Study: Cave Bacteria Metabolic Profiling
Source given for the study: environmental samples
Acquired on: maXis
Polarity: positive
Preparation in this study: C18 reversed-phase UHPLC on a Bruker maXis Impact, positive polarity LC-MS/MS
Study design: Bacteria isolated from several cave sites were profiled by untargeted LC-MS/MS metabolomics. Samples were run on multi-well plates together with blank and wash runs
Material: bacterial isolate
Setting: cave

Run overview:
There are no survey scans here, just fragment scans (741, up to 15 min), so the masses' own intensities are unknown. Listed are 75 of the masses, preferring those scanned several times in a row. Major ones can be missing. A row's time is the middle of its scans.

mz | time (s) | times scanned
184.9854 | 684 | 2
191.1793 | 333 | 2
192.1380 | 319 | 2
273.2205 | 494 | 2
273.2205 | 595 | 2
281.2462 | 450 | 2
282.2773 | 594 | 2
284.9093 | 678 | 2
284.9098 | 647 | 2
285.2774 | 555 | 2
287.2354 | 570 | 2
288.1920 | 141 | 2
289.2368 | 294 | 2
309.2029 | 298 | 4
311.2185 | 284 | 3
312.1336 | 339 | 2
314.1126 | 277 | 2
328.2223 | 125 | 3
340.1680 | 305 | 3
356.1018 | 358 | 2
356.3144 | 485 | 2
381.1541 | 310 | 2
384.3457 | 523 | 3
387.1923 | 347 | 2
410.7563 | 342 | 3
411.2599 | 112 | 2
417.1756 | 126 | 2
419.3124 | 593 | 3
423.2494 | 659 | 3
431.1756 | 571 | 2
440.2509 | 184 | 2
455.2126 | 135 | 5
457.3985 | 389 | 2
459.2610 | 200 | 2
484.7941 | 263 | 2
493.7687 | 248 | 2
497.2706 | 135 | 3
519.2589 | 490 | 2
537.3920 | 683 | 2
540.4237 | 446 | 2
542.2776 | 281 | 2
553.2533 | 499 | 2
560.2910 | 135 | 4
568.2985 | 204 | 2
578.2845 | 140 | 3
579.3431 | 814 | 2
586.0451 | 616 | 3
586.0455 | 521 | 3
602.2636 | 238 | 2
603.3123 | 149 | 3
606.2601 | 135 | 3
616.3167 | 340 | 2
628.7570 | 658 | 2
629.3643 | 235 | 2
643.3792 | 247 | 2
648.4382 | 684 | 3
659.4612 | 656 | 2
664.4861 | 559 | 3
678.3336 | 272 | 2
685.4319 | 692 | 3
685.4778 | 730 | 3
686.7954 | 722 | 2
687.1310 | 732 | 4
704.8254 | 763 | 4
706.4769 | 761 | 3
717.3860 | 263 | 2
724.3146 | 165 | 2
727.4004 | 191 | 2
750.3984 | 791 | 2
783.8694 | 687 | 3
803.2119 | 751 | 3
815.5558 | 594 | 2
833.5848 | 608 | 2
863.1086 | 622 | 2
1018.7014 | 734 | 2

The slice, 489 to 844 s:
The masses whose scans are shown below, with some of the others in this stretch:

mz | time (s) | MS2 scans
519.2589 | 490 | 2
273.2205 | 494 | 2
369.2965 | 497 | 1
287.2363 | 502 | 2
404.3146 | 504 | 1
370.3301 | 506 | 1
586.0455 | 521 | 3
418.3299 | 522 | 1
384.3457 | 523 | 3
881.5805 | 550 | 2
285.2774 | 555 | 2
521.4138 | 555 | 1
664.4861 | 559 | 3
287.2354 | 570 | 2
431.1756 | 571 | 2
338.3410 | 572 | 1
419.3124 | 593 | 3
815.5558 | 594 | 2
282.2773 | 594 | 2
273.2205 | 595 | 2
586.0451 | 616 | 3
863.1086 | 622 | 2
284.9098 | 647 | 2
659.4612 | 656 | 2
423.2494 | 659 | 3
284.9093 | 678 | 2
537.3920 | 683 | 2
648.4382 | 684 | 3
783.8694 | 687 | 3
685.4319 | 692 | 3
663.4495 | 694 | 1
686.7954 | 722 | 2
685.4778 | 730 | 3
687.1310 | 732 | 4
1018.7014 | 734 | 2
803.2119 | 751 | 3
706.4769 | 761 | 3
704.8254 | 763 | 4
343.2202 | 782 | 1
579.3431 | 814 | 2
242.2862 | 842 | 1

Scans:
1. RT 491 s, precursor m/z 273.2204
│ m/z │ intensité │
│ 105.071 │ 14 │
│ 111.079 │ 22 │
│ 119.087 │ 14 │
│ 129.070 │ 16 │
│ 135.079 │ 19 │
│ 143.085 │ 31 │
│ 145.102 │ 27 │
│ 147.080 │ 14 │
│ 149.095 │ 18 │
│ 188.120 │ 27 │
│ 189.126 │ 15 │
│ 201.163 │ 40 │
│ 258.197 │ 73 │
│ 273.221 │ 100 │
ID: Assigned ions: 201.163 C15H21+, 145.102 C11H13+, 143.085 C11H11+. Composition C19H29O+; not identified further.

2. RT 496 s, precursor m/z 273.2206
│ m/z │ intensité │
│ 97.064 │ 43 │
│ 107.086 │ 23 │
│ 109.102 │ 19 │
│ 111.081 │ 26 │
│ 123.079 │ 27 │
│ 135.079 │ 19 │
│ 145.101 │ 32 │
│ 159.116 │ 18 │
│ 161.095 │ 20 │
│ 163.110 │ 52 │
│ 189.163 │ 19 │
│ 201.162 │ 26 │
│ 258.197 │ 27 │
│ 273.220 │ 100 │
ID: Fragments: 163.110 C11H15O+, 145.101 C11H13+, 123.079 C8H11O+, 97.064 C6H9O+. Composition C19H29O+; not identified further.

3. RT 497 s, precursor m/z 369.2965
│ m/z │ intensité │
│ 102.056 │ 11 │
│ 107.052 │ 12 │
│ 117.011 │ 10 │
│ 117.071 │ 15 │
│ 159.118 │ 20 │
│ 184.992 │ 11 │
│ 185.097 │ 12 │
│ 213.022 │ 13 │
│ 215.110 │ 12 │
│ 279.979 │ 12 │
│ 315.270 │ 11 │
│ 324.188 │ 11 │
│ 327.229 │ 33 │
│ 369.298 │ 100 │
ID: Fragments with one fitting formula: 102.056 C4H8NO2+. No confident formula. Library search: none.

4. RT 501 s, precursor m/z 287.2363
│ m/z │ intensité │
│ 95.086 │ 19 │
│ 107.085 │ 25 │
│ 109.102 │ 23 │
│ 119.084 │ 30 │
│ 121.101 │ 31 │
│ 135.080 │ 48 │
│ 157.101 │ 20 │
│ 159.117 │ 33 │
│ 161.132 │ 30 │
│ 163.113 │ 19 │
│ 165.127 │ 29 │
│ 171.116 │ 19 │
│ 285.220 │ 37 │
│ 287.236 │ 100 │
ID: Assigned product ions: 159.117 C12H15+, 135.080 C9H11O+, 121.101 C9H13+. Composition C20H31O+; not identified further.

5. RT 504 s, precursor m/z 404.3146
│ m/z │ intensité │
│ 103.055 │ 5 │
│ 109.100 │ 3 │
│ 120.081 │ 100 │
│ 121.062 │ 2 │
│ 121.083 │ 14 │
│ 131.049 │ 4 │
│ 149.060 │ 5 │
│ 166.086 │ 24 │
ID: Assigned product ions: 166.086 C9H12NO2+, 120.081 C8H10N+. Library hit: Phe-C16:0; C25H41NO3; [M+H]+; CCCCCCCCCCCCCCCC(=O)NC(Cc1ccccc1)C(=O)O. Alternative with the same formula: FA 16:0 amide of phenylalanine.

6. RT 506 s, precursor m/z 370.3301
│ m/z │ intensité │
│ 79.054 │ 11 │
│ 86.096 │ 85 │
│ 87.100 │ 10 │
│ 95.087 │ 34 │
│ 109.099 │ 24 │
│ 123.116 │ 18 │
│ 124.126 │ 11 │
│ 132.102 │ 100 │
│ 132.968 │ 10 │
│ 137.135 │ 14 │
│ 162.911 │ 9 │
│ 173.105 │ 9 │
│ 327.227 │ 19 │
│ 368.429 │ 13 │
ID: Composition C22H44NO3+; not identified further.

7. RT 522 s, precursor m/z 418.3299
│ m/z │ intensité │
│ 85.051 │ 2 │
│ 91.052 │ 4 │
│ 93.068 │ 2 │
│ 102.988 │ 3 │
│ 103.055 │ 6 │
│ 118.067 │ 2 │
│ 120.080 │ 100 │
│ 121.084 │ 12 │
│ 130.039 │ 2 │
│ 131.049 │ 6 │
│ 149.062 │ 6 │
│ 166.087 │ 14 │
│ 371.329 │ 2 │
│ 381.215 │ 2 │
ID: Assigned product ions: 166.087 C9H12NO2+, 149.062 C9H9O2+, 120.080 C8H10N+. Formula C26H43NO3, ion [M+H]+. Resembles Phe-C17:0 (C(CCCCCCCCCCCCC)CCC(=O)NC(Cc1ccccc1)C(=O)O) but not peak for peak; possibly an isomer. The spectrum does not place double bonds or branches.

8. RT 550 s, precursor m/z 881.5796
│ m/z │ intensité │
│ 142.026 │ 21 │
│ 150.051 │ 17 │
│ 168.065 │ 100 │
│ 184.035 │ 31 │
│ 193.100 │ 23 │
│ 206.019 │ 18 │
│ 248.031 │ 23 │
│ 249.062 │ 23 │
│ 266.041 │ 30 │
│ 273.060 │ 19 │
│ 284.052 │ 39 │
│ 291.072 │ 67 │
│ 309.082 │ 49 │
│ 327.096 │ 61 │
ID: No confident formula. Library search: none.

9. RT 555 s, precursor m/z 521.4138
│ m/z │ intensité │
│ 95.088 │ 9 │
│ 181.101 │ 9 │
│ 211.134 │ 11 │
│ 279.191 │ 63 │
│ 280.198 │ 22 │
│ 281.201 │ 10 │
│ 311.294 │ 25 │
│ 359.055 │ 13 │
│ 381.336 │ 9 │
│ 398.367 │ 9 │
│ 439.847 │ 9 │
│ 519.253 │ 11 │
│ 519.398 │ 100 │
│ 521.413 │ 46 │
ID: No confident formula. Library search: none.

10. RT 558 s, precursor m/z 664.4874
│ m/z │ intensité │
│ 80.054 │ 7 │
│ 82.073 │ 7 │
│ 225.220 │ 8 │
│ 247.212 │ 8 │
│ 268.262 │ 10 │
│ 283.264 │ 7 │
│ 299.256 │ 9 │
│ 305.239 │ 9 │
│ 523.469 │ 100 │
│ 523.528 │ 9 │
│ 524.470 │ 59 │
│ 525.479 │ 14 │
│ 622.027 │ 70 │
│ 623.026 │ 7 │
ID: Fragment formulas: 524.470 C32H62NO4+, 299.256 C18H35O3+, 268.262 C17H34NO+, 225.220 C15H29O+. Level 3: PE 30:0 | C35H70NO8P | [M+H]+. Sum composition; the individual chains are not resolved.

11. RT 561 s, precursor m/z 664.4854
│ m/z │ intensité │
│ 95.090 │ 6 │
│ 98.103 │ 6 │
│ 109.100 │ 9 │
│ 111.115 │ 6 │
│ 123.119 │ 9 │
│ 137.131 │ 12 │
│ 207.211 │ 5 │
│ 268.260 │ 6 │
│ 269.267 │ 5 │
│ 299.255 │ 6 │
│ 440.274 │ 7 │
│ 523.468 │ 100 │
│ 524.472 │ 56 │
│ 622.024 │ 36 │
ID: Assigned ions: 440.274 C20H43NO7P+, 137.131 C10H17+, 123.119 C9H15+, 109.100 C8H13+. Composition C35H71NO8P+; not identified further. Likely class: Glycerophospholipids.

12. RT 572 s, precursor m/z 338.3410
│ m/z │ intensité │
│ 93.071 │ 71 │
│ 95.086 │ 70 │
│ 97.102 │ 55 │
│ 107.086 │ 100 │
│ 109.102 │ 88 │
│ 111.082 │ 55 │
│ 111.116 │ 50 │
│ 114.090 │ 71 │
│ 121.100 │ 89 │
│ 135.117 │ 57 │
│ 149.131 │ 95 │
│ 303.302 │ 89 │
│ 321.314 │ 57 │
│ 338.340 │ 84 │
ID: Assigned ions: 149.131 C11H17+, 107.086 C8H11+. [M+H]+ of C22H43NO. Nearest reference: FA 22:1 amide; the fit is partial. The chain is known only by its carbons and double bonds. Compound class: fatty acid amide.

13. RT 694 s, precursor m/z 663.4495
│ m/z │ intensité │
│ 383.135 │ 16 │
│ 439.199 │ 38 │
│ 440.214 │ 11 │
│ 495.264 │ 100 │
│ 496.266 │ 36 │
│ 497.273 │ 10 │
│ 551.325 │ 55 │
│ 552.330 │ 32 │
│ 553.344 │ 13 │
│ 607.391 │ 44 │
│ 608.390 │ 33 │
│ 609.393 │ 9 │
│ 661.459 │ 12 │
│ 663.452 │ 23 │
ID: Neutral losses: C4H8 (butene) to 607.391. C42H63O4P, [M+H]+: Tris(2,4-di-tert-butylphenyl)phosphate or an isomer (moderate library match). CC(C)(C)c1ccc(OP(=O)(Oc2ccc(C(C)(C)C)cc2C(C)(C)C)Oc2ccc(C(C)(C)C)cc2C(C)(C)C)c(C(C)(C)C)c1

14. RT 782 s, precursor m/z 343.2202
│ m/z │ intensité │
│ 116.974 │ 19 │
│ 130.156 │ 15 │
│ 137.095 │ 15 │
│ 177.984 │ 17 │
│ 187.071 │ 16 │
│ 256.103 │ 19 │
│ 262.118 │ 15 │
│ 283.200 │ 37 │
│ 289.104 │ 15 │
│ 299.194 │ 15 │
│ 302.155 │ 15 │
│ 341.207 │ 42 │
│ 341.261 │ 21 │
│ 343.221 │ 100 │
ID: Losses from the precursor: C2H4O2 to 283.200. No confident formula. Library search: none.

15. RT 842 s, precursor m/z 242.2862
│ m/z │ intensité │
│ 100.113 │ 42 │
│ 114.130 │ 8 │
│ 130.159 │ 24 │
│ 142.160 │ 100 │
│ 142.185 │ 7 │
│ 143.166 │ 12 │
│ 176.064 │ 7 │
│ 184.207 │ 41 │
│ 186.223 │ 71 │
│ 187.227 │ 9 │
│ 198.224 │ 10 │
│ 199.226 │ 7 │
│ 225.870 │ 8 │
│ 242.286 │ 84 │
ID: Fragments: 186.223 C12H28N+, 184.207 C12H26N+, 142.160 C9H20N+, 130.159 C8H20N+, 114.130 C7H16N+, 100.113 C6H14N+. C16H36N, seen as [M]+; assigned to Tetrabutylammonium, CCCC[N+](CCCC)(CCCC)CCCC. Likely class: Organonitrogen compounds.
Ranked candidates for C16H36N [M]+: Tetrabutylammonium, CCCC[N+](CCCC)(CCCC)CCCC 0.91; not listed 0.09

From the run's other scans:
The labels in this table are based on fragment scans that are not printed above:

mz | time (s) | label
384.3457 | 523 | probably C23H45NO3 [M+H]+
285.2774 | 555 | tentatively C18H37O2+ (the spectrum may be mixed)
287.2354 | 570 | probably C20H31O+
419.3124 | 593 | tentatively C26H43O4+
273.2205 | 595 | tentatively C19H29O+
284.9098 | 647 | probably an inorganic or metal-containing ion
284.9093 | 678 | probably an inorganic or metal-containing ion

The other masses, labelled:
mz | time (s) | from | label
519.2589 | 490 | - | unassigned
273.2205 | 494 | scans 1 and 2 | C19H29O+
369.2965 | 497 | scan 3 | unassigned
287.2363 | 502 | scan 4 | C20H31O+
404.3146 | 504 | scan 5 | putatively Phe-C16:0 or an isomer, C25H41NO3 [M+H]+
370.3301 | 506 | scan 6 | C22H44NO3+
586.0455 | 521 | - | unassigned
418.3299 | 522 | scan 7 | tentatively Phe-C17:0 or an isomer, C26H43NO3 [M+H]+
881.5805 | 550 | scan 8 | unassigned
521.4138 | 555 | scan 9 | unassigned
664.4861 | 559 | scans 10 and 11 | PE 30:0, C35H70NO8P [M+H]+
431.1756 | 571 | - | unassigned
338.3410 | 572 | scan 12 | tentatively FA 22:1 amide or an isomer, C22H43NO [M+H]+, usually a lab contaminant
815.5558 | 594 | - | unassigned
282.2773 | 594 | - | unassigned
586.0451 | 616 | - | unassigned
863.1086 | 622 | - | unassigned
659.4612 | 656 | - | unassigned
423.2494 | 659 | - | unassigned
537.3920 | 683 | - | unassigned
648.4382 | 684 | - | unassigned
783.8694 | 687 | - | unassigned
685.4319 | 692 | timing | probably [M+Na]+ of the molecule that gives 663.4495 (tentatively Tris(2,4-di-tert-butylphenyl)phosphate or an isomer), usually a lab contaminant
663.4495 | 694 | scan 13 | tentatively Tris(2,4-di-tert-butylphenyl)phosphate or an isomer, C42H63O4P [M+H]+, usually a lab contaminant
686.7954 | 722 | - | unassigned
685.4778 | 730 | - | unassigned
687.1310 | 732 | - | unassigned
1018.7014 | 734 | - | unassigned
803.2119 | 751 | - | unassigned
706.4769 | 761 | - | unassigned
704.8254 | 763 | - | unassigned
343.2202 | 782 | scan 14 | unassigned
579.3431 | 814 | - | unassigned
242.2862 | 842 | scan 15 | Tetrabutylammonium, C16H36N [M]+, usually a lab contaminant

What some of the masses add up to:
- At 694 s, 2 masses probably come from one molecule, tentatively Tris(2,4-di-tert-butylphenyl)phosphate or an isomer (C42H63O4P), usually a lab contaminant: 663.4495 [M+H]+ and 685.4319 [M+Na]+.